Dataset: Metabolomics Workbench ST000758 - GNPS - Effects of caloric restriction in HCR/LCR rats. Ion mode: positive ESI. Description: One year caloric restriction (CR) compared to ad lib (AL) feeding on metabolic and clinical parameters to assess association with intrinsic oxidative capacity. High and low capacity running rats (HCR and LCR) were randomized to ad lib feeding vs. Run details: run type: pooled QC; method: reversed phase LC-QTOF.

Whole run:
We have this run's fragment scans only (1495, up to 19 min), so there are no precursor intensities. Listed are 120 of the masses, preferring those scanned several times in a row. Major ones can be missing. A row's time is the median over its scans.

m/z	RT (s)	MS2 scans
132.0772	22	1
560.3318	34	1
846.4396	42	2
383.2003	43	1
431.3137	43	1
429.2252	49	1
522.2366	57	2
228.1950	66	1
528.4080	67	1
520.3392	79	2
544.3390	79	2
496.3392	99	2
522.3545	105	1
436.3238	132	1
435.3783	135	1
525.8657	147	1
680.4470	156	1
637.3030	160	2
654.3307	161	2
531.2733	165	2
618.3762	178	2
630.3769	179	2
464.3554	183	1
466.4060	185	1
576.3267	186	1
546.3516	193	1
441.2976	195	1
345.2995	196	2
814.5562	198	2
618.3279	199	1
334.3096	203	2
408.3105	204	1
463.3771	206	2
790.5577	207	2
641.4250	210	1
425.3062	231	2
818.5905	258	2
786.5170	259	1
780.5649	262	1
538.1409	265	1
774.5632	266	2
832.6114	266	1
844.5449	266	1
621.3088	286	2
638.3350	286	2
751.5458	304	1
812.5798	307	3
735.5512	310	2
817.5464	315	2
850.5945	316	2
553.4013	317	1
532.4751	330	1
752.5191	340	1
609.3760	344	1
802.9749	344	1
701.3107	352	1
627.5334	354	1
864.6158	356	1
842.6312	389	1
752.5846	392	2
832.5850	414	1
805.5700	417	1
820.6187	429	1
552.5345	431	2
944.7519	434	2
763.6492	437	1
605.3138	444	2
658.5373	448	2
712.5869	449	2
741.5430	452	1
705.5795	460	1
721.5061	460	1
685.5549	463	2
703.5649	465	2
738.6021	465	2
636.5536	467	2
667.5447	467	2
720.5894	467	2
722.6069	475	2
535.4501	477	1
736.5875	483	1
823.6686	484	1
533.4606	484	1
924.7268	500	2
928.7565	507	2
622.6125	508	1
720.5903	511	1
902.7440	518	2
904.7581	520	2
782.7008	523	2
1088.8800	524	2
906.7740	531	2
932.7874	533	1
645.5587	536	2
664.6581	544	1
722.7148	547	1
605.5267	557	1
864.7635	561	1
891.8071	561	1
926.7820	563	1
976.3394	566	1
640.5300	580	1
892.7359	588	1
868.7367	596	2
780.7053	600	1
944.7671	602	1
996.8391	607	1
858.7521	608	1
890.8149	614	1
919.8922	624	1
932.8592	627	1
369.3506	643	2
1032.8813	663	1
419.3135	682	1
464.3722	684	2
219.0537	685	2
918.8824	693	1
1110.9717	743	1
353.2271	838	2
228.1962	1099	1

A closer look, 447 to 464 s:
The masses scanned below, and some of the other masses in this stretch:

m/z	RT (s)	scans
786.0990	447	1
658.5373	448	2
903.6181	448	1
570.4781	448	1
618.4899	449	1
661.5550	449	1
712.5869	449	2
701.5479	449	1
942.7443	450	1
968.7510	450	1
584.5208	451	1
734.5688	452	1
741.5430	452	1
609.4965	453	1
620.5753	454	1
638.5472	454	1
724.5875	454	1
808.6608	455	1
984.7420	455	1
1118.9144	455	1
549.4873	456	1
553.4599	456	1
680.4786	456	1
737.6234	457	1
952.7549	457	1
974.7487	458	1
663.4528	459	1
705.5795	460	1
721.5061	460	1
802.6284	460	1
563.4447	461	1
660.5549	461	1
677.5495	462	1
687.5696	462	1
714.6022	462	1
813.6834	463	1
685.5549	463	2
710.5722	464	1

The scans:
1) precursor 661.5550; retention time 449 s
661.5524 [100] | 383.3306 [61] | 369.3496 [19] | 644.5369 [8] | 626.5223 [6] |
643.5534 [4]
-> Tentative composition C45H73O3+. Another ion of the same compound would help confirm this. (p = 0.64).
Peaks: m/z 661.5524 C45H73O3+ precursor; m/z 383.3306 C27H43O+

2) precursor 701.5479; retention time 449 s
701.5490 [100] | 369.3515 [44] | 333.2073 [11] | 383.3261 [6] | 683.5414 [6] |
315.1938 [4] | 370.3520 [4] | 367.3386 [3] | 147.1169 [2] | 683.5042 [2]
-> Composition C47H73O4+; not identified further. (p = 0.91). Likely class: Steroids and steroid derivatives.
Peaks: m/z 701.5490 C47H73O4+ precursor; m/z 683.5414 C47H71O3+ (loss of H2O); m/z 369.3515 C27H45+; m/z 367.3386 C27H43+; m/z 333.2073 C20H29O4+; m/z 147.1169 C11H15+

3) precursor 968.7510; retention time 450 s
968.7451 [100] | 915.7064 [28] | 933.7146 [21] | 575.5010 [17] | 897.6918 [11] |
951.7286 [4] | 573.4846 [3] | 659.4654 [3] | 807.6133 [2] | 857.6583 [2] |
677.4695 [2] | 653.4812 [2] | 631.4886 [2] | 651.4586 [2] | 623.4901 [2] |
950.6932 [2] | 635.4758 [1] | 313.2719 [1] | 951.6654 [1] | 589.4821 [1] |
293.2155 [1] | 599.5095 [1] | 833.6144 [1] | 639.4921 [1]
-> Losses from the precursor: NH3 to 951.7286, H2O + NH3 to 933.7146.

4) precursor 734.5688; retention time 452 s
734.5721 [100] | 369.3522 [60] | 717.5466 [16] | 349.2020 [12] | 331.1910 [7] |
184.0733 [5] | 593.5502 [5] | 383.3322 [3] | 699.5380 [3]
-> Losses from the precursor: NH3 to 717.5466. Candidate ion formulas, none certain: C47H76NO5+, score 0.15.

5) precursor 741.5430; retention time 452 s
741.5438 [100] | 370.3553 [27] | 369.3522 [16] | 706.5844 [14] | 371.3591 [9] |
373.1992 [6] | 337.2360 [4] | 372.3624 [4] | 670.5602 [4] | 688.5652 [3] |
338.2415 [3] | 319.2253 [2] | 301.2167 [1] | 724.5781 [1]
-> Likely formula C47H74O5 ([M+Na]+, ion C47H74NaO5+). (p = 0.85). Likely class: Steroids and steroid derivatives. Another ion of the same compound would help confirm this.
Peaks: m/z 741.5438 C47H74NaO5+ precursor; m/z 369.3522 C27H45+; m/z 301.2167 C20H29O2+

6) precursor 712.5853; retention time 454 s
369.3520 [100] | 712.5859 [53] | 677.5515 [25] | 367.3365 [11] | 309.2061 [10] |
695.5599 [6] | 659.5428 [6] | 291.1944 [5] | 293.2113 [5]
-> Likely formula C45H74O5 ([M+NH4]+, ion C45H78NO5+). (p = 0.82). Likely class: Steroids and steroid derivatives.
Structure candidates for C45H74O5 [M+NH4]+, most likely first: CCCCCC(O)C=CC1C(O)CC(O)C1CC=CCC(=O)OC1CCC2(C)C(=CCC3C2CCC2(C)C(C(C)CCCC(C)C)CCC32)C1: 0.26; not listed: 0.74
Peaks: m/z 712.5859 C45H78NO5+ precursor; m/z 695.5599 C45H75O5+ (loss of NH3); m/z 677.5515 C45H73O4+ (loss of H2O + NH3); m/z 659.5428 C45H71O3+ (loss of 2 H2O + NH3); m/z 369.3520 C27H45+; m/z 367.3365 C27H43+; m/z 309.2061 C18H29O4+; m/z 293.2113 C18H29O3+; m/z 291.1944 C18H27O3+

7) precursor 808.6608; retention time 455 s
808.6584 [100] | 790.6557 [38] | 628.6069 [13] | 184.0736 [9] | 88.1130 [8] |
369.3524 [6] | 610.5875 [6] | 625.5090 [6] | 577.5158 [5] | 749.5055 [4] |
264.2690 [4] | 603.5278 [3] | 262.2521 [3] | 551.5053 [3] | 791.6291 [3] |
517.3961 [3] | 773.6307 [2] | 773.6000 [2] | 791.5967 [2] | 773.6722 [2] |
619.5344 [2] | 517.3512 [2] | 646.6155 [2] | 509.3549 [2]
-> Losses from the precursor: H2O to 790.6557. Small ions: 88.1130 C5H14N+.

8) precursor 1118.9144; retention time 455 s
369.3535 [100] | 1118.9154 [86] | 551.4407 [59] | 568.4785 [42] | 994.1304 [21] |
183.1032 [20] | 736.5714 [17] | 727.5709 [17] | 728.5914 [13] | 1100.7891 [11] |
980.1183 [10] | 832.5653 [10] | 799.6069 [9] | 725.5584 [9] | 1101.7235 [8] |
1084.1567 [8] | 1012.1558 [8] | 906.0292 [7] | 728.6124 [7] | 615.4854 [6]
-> Tentative composition C74H120NO6+. Another ion of the same compound would help confirm this.

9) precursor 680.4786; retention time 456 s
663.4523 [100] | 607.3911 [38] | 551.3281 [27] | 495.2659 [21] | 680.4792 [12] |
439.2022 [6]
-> [M+NH4]+ of C42H63O4P; probably Tris(2,4-di-tert-butylphenyl)phosphate, CC(C)(C)c1ccc(OP(=O)(Oc2ccc(C(C)(C)C)cc2C(C)(C)C)Oc2ccc(C(C)(C)C)cc2C(C)(C)C)c(C(C)(C)C)c1 or a near isomer. (p = 0.78). Likely class: Organic phosphoric acids and derivatives.
Structure candidates for C42H63O4P [M+NH4]+, most likely first: Tris(2,4-di-tert-butylphenyl)phosphate, CC(C)(C)c1ccc(OP(=O)(Oc2ccc(C(C)(C)C)cc2C(C)(C)C)Oc2ccc(C(C)(C)C)cc2C(C)(C)C)c(C(C)(C)C)c1: 0.36; tris(3,5-ditert-butylphenyl) phosphate, CC(C)(C)c1cc(OP(=O)(Oc2cc(C(C)(C)C)cc(C(C)(C)C)c2)Oc2cc(C(C)(C)C)cc(C(C)(C)C)c2)cc(C(C)(C)C)c1: 0.04; not listed: 0.60
Peaks: m/z 680.4792 C42H67NO4P+ precursor; m/z 663.4523 C42H64O4P+ (loss of NH3); m/z 607.3911 C38H56O4P+ (loss of C4H11N); m/z 551.3281 C34H48O4P+; m/z 495.2659 C30H40O4P+; m/z 439.2022 C26H32O4P+

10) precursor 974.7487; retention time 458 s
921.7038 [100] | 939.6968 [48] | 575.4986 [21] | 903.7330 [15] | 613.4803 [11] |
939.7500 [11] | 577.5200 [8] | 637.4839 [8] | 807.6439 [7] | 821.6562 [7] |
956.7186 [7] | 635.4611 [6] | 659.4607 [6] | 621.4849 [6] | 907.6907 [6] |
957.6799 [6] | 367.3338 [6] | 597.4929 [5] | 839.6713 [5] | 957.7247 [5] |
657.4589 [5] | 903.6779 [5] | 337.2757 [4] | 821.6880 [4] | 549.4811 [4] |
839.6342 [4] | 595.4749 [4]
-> A weak lead: Hex2Cer 42:1;O2, C54H103NO13, [M+H]+. (p = 0.59).
Peaks: m/z 957.7247 C54H101O13+ (loss of NH3); m/z 921.7038 C54H97O11+ (loss of 2 H2O + NH3); m/z 907.6907 C53H95O11+; m/z 903.6779 C50H95O13+ (loss of C4H9N); m/z 821.6880 C50H93O8+; m/z 659.4607 C32H67O13+; m/z 657.4589 C36H65O10+; m/z 577.5200 C37H69O4+; m/z 337.2757 C21H37O3+

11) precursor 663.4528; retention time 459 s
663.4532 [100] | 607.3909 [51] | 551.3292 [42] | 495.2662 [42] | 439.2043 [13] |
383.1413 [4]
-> Elutes with scan 9, and the two masses fit one molecule, C42H63O4P, as [M+NH4]+ there and [M+H]+ here. [M+H]+, C42H63O4P, CC(C)(C)c1ccc(OP(=O)(Oc2ccc(C(C)(C)C)cc2C(C)(C)C)Oc2ccc(C(C)(C)C)cc2C(C)(C)C)c(C(C)(C)C)c1, Tris(2,4-di-tert-butylphenyl)phosphate [level 2] Isomers are not excluded. Class: Organic acids and derivatives > Organic phosphoric acids and derivatives.
Peaks: m/z 663.4532 C42H64O4P+ precursor; m/z 607.3909 C38H56O4P+ (loss of C4H8); m/z 551.3292 C34H48O4P+; m/z 495.2662 C30H40O4P+; m/z 439.2043 C26H32O4P+; m/z 383.1413 C22H24O4P+

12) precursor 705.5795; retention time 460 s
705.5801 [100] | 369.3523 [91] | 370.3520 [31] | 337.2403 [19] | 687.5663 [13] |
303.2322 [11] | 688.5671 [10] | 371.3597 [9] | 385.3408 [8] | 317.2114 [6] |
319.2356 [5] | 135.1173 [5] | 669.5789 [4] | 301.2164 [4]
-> Tentative composition C47H77O4+. Another ion of the same compound would help confirm this. (p = 0.66).
Peaks: m/z 705.5801 C47H77O4+ precursor; m/z 369.3523 C27H45+; m/z 317.2114 C20H29O3+; m/z 303.2322 C20H31O2+; m/z 301.2164 C20H29O2+; m/z 135.1173 C10H15+

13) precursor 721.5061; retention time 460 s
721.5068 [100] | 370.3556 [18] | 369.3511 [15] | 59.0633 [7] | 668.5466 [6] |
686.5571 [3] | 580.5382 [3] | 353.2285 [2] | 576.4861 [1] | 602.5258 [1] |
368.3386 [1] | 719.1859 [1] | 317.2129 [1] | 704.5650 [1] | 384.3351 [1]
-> Tentative composition C44H70N2O4P+. Another ion of the same compound would help confirm this.

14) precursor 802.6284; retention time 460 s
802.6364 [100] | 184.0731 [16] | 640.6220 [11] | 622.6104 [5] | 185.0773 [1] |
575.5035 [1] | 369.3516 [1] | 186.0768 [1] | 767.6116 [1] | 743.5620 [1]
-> Likely formula C45H88NO8P ([M+H]+, ion C45H89NO8P+). (p = 0.81).
Peaks: m/z 802.6364 C45H89NO8P+ precursor; m/z 743.5620 C42H80O8P+ (loss of C3H9N); m/z 640.6220 C40H82NO4+; m/z 622.6104 C40H80NO3+; m/z 575.5035 C37H67O4+; m/z 369.3516 C27H45+; m/z 184.0731 C5H15NO4P+

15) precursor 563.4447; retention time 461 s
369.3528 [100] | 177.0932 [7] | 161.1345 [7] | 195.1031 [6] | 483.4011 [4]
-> Composition C38H59O3+; not identified further. Another ion of the same compound would help confirm this. (p = 0.93).
Peaks: m/z 483.4011 C36H51+; m/z 369.3528 C27H45+

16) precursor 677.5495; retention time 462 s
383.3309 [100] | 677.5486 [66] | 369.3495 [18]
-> Tentative composition C45H73O4+. (p = 0.66). Likely class: Steroids and steroid derivatives.
Peaks: m/z 677.5486 C45H73O4+ precursor; m/z 383.3309 C27H43O+

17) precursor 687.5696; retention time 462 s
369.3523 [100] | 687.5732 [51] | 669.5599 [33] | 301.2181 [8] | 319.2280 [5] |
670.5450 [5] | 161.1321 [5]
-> Likely formula C47H74O3 ([M+H]+, ion C47H75O3+). (p = 0.90). Likely class: Steroids and steroid derivatives.
Peaks: m/z 687.5732 C47H75O3+ precursor; m/z 669.5599 C47H73O2+ (loss of H2O); m/z 369.3523 C27H45+; m/z 319.2280 C20H31O3+; m/z 301.2181 C20H29O2+; m/z 161.1321 C12H17+

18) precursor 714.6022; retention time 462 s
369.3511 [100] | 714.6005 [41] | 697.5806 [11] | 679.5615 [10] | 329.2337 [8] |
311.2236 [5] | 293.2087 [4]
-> A weak lead: CE 18:2;O3, C45H76O5, [M+NH4]+. (p = 0.54).
Peaks: m/z 714.6005 C45H80NO5+ precursor; m/z 697.5806 C45H77O5+ (loss of NH3); m/z 369.3511 C27H45+; m/z 329.2337 C18H33O5+; m/z 311.2236 C18H31O4+

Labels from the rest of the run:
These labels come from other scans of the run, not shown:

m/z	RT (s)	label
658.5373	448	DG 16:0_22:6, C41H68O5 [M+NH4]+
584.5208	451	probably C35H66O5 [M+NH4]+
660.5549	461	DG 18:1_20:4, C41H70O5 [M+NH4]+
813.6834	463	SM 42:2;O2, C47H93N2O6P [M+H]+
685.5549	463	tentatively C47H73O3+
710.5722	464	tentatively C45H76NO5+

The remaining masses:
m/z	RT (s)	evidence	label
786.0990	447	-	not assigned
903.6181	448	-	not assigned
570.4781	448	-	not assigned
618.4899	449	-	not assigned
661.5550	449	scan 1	tentatively C45H73O3+
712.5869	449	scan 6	probably C45H74O5 [M+NH4]+
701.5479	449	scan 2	C47H73O4+
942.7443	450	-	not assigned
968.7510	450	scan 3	not assigned
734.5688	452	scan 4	not assigned
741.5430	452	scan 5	probably C47H74O5 [M+Na]+
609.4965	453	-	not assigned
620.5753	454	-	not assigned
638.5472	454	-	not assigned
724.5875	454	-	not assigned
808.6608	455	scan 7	not assigned
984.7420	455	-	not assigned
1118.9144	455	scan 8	tentatively C74H120NO6+
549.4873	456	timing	probably [M+H-H2O]+ of the molecule that gives 584.5208 (C35H66O5)
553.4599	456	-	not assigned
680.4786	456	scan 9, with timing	probably [M+NH4]+ of the molecule that gives 663.4528 (putatively Tris(2,4-di-tert-butylphenyl)phosphate), usually a lab contaminant
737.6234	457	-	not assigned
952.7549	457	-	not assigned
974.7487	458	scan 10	tentatively Hex2Cer 42:1;O2, C54H103NO13 [M+H]+
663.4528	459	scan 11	putatively Tris(2,4-di-tert-butylphenyl)phosphate, C42H63O4P [M+H]+, usually a lab contaminant
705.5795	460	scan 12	tentatively C47H77O4+
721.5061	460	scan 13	tentatively C44H70N2O4P+
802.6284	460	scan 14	probably C45H88NO8P [M+H]+
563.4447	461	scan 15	probably C38H59O3+
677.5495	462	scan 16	tentatively C45H73O4+
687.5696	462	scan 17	probably C47H74O3 [M+H]+
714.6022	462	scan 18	tentatively CE 18:2;O3, C45H76O5 [M+NH4]+

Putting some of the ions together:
- At 451 s, 2 masses probably come from one molecule, C35H66O5: 584.5208 [M+NH4]+ and 549.4873 [M+H-H2O]+.
- At 459 s, 2 masses probably come from one molecule, putatively Tris(2,4-di-tert-butylphenyl)phosphate (C42H63O4P), usually a lab contaminant: 663.4528 [M+H]+ and 680.4786 [M+NH4]+.